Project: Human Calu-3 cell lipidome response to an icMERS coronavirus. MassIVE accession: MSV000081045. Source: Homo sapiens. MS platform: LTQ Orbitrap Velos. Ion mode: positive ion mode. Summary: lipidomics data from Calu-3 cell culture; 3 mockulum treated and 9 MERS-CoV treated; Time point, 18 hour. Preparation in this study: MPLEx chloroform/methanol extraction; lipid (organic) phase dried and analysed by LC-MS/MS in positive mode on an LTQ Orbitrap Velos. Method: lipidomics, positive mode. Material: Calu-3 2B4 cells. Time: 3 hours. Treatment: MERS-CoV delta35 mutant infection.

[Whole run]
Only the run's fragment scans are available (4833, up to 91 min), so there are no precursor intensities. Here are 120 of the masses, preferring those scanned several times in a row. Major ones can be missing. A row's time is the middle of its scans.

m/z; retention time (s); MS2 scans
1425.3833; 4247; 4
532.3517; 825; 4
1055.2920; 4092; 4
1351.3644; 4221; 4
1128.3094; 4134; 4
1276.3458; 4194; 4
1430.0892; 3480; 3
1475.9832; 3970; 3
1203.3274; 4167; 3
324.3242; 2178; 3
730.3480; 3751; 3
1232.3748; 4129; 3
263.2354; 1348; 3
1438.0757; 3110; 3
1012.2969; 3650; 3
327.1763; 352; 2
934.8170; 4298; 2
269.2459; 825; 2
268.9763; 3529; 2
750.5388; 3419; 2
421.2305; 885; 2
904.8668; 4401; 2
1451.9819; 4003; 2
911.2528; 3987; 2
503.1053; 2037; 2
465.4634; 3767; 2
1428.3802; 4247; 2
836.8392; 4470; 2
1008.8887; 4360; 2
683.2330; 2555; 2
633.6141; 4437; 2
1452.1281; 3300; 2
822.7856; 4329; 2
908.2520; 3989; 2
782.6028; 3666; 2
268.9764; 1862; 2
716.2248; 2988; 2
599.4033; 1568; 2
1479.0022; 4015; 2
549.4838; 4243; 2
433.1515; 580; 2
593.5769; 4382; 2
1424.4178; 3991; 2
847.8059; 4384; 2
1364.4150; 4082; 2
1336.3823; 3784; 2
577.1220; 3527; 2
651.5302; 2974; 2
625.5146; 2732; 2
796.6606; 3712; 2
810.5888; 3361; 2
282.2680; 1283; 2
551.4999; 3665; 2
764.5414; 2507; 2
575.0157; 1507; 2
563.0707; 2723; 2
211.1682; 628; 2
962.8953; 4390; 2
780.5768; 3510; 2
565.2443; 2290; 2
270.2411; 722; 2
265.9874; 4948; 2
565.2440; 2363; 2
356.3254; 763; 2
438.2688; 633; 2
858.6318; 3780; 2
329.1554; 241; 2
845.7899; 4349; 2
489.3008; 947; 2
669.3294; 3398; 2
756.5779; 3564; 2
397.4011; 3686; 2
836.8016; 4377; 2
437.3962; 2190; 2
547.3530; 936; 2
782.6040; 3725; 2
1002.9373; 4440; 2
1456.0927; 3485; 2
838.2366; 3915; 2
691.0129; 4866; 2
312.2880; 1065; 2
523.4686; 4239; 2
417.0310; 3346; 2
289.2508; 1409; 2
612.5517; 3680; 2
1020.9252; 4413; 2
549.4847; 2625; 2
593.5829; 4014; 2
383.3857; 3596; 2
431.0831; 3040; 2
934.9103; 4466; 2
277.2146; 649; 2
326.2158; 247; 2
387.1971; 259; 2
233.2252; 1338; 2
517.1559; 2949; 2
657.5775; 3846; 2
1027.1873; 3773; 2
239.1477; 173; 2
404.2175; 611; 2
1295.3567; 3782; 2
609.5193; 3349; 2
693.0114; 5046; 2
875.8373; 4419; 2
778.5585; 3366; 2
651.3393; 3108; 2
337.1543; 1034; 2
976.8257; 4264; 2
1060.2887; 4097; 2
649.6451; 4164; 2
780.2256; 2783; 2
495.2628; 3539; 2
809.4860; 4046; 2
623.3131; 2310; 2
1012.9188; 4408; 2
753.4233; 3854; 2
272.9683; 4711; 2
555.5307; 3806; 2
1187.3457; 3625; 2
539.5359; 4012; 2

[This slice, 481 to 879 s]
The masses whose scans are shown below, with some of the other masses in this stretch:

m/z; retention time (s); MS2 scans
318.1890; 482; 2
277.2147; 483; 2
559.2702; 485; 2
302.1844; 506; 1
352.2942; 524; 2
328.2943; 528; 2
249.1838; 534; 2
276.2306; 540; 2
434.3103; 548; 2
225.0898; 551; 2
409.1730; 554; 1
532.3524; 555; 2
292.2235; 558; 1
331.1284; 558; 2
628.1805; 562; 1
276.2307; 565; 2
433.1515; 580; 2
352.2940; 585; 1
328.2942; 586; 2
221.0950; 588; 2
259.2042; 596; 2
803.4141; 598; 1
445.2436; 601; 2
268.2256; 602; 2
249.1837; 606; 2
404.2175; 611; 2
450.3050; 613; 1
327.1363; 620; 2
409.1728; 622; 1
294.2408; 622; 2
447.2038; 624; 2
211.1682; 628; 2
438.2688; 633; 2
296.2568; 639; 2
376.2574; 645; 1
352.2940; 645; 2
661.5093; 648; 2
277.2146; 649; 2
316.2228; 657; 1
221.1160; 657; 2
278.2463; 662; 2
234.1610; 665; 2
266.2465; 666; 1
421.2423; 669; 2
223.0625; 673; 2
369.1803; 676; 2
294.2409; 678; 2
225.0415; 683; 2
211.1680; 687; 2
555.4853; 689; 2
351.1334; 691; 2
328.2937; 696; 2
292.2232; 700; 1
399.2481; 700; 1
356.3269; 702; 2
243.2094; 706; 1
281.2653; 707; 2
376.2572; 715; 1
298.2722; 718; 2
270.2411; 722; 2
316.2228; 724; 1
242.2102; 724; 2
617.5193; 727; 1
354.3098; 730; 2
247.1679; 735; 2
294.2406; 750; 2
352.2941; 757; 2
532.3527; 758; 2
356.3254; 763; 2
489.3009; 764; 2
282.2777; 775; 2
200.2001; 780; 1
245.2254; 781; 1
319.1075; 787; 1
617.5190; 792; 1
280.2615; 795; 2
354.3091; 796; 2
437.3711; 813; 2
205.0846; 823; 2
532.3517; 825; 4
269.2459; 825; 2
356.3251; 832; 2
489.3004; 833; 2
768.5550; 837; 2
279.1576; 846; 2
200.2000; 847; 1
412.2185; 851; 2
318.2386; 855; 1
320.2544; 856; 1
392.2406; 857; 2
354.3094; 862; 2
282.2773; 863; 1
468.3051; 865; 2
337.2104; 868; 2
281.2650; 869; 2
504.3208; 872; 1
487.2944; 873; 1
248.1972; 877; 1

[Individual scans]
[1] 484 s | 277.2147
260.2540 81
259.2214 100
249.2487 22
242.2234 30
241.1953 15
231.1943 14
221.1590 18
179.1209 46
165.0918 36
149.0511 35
Tentative composition C18H29O2+. Some main peaks are unassigned, so the spectrum may be mixed.

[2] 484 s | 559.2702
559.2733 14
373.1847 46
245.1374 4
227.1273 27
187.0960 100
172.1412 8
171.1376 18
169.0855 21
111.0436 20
By mass alone: 171.1376 C10H19O2+, 111.0436 C6H7O2+. Formula candidates: C26H40N4NaO8+, score 0.14.

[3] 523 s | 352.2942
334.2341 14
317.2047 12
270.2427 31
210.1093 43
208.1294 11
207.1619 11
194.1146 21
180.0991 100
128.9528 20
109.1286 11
Tentative composition C20H38N3O2+. This scan alone may not settle the call.

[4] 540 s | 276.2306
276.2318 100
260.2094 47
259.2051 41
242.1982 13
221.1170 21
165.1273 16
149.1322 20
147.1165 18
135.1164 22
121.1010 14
The ion is C18H30NO+. This scan alone may not settle the call. Confidence 0.96.
Peak assignments: 121.1010: C9H13+; 135.1164: C10H15+; 147.1165: C11H15+; 149.1322: C11H17+; 165.1273: C11H17O+; 259.2051: C18H27O+ (loss of NH3); 276.2318: C18H30NO+ (precursor)

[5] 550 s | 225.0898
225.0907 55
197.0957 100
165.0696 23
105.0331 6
Tentatively methyl 2-hydroxy-2,2-diphenylacetate, COC(=O)C(O)(c1ccccc1)c1ccccc1 (C15H14O3, [M+H-H2O]+). Confidence 0.69.
Structure candidates for C15H14O3 [M+H-H2O]+, most likely first: methyl 2-hydroxy-2,2-diphenylacetate, COC(=O)C(O)(c1ccccc1)c1ccccc1: 69%; something else: 31%
Peak assignments: 105.0331: C7H5O+; 165.0696: C13H9+ (loss of C2H4O2); 197.0957: C14H13O+ (loss of CO); 225.0907: C15H13O2+ (precursor)

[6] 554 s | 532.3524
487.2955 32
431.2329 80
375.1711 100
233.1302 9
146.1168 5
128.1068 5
Precursor loses C2H7N to 487.2955. Formula candidates: C31H51NO4P+, score 0.22.

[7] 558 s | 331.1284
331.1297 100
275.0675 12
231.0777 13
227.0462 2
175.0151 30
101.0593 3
Tentative composition C15H24O6P+. Confidence 0.50.
Structure candidates for C15H23O6P [M+H]+, most likely first: CCCCOP(=O)(OCC1(CO)COC1)Oc1ccccc1 (in silico): 15%; something else: 85%
Peak assignments: 101.0593: C5H9O2+; 175.0151: C6H8O4P+; 227.0462: C10H12O4P+; 231.0777: C10H16O4P+; 275.0675: C11H16O6P+ (loss of C4H8); 331.1297: C15H24O6P+ (precursor)

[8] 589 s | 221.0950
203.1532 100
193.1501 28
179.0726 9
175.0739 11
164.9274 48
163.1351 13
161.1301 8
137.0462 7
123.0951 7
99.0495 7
The ion is C16H13O+. This scan alone may not settle the call. Some main peaks are unassigned, so the spectrum may be mixed.

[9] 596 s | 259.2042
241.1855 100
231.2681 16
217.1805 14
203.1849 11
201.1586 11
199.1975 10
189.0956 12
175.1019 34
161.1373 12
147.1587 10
The ion is C18H27O+. This scan alone may not settle the call. Some main peaks are unassigned, so the spectrum may be mixed.

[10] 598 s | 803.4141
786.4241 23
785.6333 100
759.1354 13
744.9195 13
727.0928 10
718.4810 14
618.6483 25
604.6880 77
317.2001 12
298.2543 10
Tentative composition C41H64NaO14+. Some main peaks are unassigned, so the spectrum may be mixed.

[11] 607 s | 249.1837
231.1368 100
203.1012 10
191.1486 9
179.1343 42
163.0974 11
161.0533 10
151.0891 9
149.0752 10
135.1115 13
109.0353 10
The ion is C16H25O2+. This scan alone may not settle the call. Some main peaks are unassigned, so the spectrum may be mixed.

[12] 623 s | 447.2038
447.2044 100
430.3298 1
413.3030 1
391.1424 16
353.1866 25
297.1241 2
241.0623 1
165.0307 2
Precursor loses C4H8 to 391.1424. Formula candidates: C21H37O6P2+, score 0.20.

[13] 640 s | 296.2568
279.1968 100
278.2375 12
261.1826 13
The ion is C18H34NO2+. This scan alone may not settle the call. Some main peaks are unassigned, so the spectrum may be mixed.

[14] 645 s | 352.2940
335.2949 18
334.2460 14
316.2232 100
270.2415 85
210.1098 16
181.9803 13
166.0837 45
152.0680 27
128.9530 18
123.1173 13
Tentative composition C20H38N3O2+. This scan alone may not settle the call.

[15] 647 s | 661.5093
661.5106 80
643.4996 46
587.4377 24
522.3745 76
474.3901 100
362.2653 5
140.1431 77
Precursor loses H2O to 643.4996. By mass alone: 140.1431 C9H18N+. Formula candidates: C37H70N2NaO6+, score 0.09.

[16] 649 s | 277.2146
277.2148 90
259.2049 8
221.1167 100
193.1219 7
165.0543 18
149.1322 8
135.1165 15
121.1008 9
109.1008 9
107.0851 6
Tentative composition C18H29O2+.

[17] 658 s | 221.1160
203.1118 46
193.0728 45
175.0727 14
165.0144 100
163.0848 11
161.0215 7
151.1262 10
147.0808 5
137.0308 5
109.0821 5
The ion is C13H17O3+. This scan alone may not settle the call. Some main peaks are unassigned, so the spectrum may be mixed.

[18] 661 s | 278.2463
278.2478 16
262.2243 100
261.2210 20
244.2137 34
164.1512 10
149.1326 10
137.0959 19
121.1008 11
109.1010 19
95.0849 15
The ion is C18H32NO+. This scan alone may not settle the call. Some main peaks are unassigned, so the spectrum may be mixed.

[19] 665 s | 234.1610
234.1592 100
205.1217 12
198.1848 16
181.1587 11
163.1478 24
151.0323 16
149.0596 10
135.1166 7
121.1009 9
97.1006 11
Tentative composition C12H25ClNO+. This scan alone may not settle the call. Confidence 0.76.
Peak assignments: 97.1006: C7H13+; 121.1009: C9H13+; 198.1848: C12H24NO+ (loss of HCl); 234.1592: C12H25ClNO+ (precursor)

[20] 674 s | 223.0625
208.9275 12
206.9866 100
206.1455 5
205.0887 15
Likely siloxane background ion. This scan alone may not settle the call. Confidence 0.93.

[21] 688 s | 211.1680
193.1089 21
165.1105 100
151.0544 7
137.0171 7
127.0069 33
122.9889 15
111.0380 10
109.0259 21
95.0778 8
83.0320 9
Tentative composition C13H23O2+. This scan alone may not settle the call. Some main peaks are unassigned, so the spectrum may be mixed.

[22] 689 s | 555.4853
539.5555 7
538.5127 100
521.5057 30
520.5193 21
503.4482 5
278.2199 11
Tentative composition C36H63N2O2+. This scan alone may not settle the call. Some main peaks are unassigned, so the spectrum may be mixed.

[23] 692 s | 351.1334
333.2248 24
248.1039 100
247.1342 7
Formula candidates: C18H24O5P+, score 0.13.

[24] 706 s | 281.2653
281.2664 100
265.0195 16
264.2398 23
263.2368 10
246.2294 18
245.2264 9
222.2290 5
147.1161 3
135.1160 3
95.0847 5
The ion is C18H34NO+. What was isolated is the M+1 isotope of that ion.

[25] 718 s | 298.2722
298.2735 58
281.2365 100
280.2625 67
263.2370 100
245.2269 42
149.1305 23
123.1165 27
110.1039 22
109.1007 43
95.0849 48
The ion is C18H36NO2+. Confidence 0.97.
Peak assignments: 95.0849: C7H11+; 109.1007: C8H13+; 123.1165: C9H15+; 263.2370: C18H31O+ (loss of H2O + NH3); 280.2625: C18H34NO+ (loss of H2O); 298.2735: C18H36NO2+ (precursor)

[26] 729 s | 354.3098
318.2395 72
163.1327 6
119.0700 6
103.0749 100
Likely siloxane background ion. This scan alone may not settle the call. Confidence 0.93.

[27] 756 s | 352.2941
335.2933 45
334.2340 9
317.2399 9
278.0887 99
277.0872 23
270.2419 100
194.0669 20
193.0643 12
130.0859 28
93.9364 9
Tentative composition C20H38N3O2+. Confidence 0.55.
Peak assignments: 130.0859: C6H12NO2+; 270.2419: C16H32NO2+ (loss of C4H6N2); 335.2933: C20H37N3O+•

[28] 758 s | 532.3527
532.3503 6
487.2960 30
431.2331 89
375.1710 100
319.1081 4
Precursor loses C2H7N to 487.2960. Formula candidates: C31H51NO4P+, score 0.11.

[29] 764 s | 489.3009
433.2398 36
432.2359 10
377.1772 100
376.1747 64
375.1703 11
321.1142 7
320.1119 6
Tentative composition C29H44O4P+. What was isolated is the M+2 isotope of that ion.

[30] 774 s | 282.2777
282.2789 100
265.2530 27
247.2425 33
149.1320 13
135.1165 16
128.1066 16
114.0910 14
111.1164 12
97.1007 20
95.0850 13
A weak lead: FA 18:1 amide, C18H35NO, [M+H]+. Confidence 0.61.
Peak assignments: 95.0850: C7H11+; 97.1007: C7H13+; 111.1164: C8H15+; 114.0910: C6H12NO+; 128.1066: C7H14NO+; 135.1165: C10H15+; 149.1320: C11H17+; 247.2425: C18H31+ (loss of H2O + NH3); 265.2530: C18H33O+ (loss of NH3); 282.2789: C18H36NO+ (precursor)

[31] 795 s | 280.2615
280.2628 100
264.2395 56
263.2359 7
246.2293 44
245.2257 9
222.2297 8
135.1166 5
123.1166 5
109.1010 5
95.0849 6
The ion is C18H34NO+. This scan alone may not settle the call.

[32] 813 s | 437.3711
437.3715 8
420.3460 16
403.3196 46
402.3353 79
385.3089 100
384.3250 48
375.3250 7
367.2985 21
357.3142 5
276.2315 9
Precursor loses NH3 to 420.3460, H2O + NH3 to 402.3353. Formula candidates: C26H49N2O3+, score 0.90. Top candidate: [M+H]+ of C26H48N2O3. If C26H49N2O3+: assigned ions: 420.3460 C26H46NO3+, 402.3353 C26H44NO2+, 384.3250 C26H42NO+, 375.3250 C25H43O2+, 357.3142 C25H41O+, 276.2315 C18H30NO+.

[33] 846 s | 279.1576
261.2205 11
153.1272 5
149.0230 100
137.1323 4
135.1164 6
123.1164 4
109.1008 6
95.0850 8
Likely formula C16H22O4 ([M+H]+, ion C16H23O4+). Confidence 0.94.
Peak assignments: 95.0850: C7H11+; 109.1008: C8H13+; 123.1164: C9H15+; 135.1164: C10H15+; 137.1323: C10H17+; 149.0230: C8H5O3+; 153.1272: C10H17O+

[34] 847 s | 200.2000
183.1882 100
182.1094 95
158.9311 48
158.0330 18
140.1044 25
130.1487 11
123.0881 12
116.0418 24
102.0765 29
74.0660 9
Tentative composition C12H26NO+. Some main peaks are unassigned, so the spectrum may be mixed.

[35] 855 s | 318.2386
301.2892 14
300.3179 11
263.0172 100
The ion is C18H33NNaO2+. This ion alone may not settle the call.

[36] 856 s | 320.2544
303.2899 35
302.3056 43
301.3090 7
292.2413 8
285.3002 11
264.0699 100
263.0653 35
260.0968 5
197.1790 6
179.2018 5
The ion is C18H35NNaO2+. This ion alone may not settle the call.

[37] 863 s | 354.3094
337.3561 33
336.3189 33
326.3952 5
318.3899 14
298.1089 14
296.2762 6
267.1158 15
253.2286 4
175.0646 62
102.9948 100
Likely siloxane background ion. This scan alone may not settle the call. Confidence 0.93.

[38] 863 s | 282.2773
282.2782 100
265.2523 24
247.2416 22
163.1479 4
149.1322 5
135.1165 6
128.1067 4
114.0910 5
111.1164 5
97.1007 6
A weak lead: FA 18:1 amide, C18H35NO, [M+H]+. Confidence 0.61.
Peak assignments: 97.1007: C7H13+; 111.1164: C8H15+; 114.0910: C6H12NO+; 128.1067: C7H14NO+; 135.1165: C10H15+; 149.1322: C11H17+; 247.2416: C18H31+ (loss of H2O + NH3); 265.2523: C18H33O+ (loss of NH3); 282.2782: C18H36NO+ (precursor)

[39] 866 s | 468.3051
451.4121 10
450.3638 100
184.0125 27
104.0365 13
The ion is C22H47NO7P+. This scan alone may not settle the call. Some main peaks are unassigned, so the spectrum may be mixed.

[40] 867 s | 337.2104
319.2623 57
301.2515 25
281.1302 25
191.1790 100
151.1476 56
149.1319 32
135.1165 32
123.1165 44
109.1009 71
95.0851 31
By mass alone: 151.1476 C11H19+, 149.1319 C11H17+, 135.1165 C10H15+, 123.1165 C9H15+, 109.1009 C8H13+, 95.0851 C7H11+.

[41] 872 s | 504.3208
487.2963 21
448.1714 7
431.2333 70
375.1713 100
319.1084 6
Tentative composition C29H47NO4P+. Confidence 0.59.
Structure candidates for C29H43O4P [M+NH4]+, most likely first: CC(C)(C)c1cc2c(c(C(C)(C)C)c1)OP(=O)(O)Oc1c(cc(C(C)(C)C)cc1C(C)(C)C)C2: 47%; something else: 53%
Peak assignments: 319.1084: C17H20O4P+; 375.1713: C21H28O4P+; 431.2333: C25H36O4P+ (loss of C4H11N); 487.2963: C29H44O4P+ (loss of NH3)

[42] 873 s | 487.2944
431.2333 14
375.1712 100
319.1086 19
Tentatively CC(C)(C)c1cc2c(c(C(C)(C)C)c1)OP(=O)(O)Oc1c(cc(C(C)(C)C)cc1C(C)(C)C)C2 (C29H43O4P, [M+H]+). Confidence 0.54.
Structure candidates for C29H43O4P [M+H]+, most likely first: CC(C)(C)c1cc2c(c(C(C)(C)C)c1)OP(=O)(O)Oc1c(cc(C(C)(C)C)cc1C(C)(C)C)C2: 54%; CC(C)(C)c1ccc2c(C(C)(C)C)c1Cc1c(C(C)(C)C)ccc(c1C(C)(C)C)OP(=O)(O)O2: 4%; COP1(=O)Oc2c(cc(C(C)(C)C)cc2C(C)(C)C)-c2cc(C(C)(C)C)cc(C(C)(C)C)c2O1: 4%; CC(C)(C)c1cc2c(c(C(C)(C)C)c1)Cc1c(cc(C(C)(C)C)cc1C(C)(C)C)OP(=O)(O)O2: 4%; something else: 34%
Peak assignments: 319.1086: C17H20O4P+; 375.1712: C21H28O4P+; 431.2333: C25H36O4P+ (loss of C4H8)

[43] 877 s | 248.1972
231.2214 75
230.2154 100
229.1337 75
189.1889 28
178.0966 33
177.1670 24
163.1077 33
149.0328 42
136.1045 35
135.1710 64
Tentative composition C14H27NNaO+. This ion alone may not settle the call. Some main peaks are unassigned, so the spectrum may be mixed.

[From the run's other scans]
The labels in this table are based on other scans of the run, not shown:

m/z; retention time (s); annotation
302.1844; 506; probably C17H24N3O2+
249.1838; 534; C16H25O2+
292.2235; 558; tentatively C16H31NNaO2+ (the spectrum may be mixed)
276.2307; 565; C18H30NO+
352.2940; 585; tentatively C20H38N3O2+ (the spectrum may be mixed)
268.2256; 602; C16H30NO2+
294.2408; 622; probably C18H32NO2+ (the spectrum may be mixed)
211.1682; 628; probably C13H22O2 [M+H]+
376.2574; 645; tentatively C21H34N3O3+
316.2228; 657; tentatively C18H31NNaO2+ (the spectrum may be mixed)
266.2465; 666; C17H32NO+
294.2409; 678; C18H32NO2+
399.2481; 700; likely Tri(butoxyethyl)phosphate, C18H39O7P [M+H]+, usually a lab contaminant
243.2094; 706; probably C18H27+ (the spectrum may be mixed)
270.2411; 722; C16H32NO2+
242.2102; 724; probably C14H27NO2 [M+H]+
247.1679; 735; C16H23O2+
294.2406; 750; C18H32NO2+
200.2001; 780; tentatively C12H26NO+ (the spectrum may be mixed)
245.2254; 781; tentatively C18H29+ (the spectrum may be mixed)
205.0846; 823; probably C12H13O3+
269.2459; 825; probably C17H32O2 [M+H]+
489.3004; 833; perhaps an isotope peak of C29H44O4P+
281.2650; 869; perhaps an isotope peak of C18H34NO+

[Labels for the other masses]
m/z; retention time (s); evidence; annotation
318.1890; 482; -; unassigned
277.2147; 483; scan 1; tentatively C18H29O2+ (the spectrum may be mixed)
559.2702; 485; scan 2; unassigned
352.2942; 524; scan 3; tentatively C20H38N3O2+
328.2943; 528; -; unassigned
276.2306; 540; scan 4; probably C18H30NO+
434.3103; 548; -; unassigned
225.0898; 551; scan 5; tentatively methyl 2-hydroxy-2,2-diphenylacetate, C15H14O3 [M+H-H2O]+
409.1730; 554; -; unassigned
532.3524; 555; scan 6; unassigned
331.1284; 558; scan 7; tentatively C15H24O6P+
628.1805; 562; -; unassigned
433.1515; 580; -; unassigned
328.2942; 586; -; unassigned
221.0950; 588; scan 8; probably C16H13O+ (the spectrum may be mixed)
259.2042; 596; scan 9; probably C18H27O+ (the spectrum may be mixed)
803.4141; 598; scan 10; tentatively C41H64NaO14+ (the spectrum may be mixed)
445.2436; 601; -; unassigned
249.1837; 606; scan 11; probably C16H25O2+ (the spectrum may be mixed)
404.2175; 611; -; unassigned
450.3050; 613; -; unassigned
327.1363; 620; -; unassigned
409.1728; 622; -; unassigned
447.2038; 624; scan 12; unassigned
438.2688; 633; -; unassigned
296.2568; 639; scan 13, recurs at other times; probably C18H34NO2+ (the spectrum may be mixed) (perhaps background, or a peak's tail)
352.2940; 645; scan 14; tentatively C20H38N3O2+
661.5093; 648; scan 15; unassigned
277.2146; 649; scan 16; tentatively C18H29O2+
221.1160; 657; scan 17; probably C13H17O3+ (the spectrum may be mixed)
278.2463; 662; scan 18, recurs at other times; probably C18H32NO+ (the spectrum may be mixed) (perhaps background, or a peak's tail)
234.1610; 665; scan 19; tentatively C12H25ClNO+
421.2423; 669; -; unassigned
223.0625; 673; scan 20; probably a siloxane background ion
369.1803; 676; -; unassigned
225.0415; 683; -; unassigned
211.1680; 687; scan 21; tentatively C13H23O2+ (the spectrum may be mixed)
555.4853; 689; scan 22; tentatively C36H63N2O2+ (the spectrum may be mixed)
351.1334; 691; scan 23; unassigned
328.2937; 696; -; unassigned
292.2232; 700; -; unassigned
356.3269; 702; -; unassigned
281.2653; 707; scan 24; perhaps an isotope peak of C18H34NO+
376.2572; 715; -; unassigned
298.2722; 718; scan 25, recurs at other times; C18H36NO2+ (perhaps background, or a peak's tail)
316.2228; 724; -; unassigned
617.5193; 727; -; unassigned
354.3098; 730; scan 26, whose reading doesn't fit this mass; unassigned
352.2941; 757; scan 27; tentatively C20H38N3O2+
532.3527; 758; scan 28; unassigned
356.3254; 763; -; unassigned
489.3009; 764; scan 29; perhaps an isotope peak of C29H44O4P+
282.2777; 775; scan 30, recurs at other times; tentatively FA 18:1 amide, C18H35NO [M+H]+, usually a lab contaminant (perhaps background, or a peak's tail)
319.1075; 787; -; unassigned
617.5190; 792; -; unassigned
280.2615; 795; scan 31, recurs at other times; probably C18H34NO+ (perhaps background, or a peak's tail)
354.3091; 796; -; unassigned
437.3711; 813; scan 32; unassigned
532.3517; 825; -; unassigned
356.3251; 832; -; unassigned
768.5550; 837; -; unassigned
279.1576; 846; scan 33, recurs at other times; probably C16H22O4 [M+H]+ (perhaps background, or a peak's tail)
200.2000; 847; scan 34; tentatively C12H26NO+ (the spectrum may be mixed)
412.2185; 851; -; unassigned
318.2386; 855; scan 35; probably C18H33NNaO2+
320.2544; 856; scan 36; probably C18H35NNaO2+
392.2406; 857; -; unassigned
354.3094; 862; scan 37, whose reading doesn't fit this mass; unassigned
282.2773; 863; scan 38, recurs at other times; tentatively FA 18:1 amide, C18H35NO [M+H]+, usually a lab contaminant (perhaps background, or a peak's tail)
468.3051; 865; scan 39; probably C22H47NO7P+ (the spectrum may be mixed)
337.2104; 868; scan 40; unassigned
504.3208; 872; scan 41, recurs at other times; tentatively C29H47NO4P+ (perhaps background, or a peak's tail)
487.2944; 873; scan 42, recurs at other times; tentatively CC(C)(C)c1cc2c(c(C(C)(C)C)c1)OP(=O)(O)Oc1c(cc(C(C)(C)C)cc1C(C)(C)C)C2, C29H43O4P [M+H]+, usually a lab contaminant (perhaps background, or a peak's tail)
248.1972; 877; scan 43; tentatively C14H27NNaO+ (the spectrum may be mixed)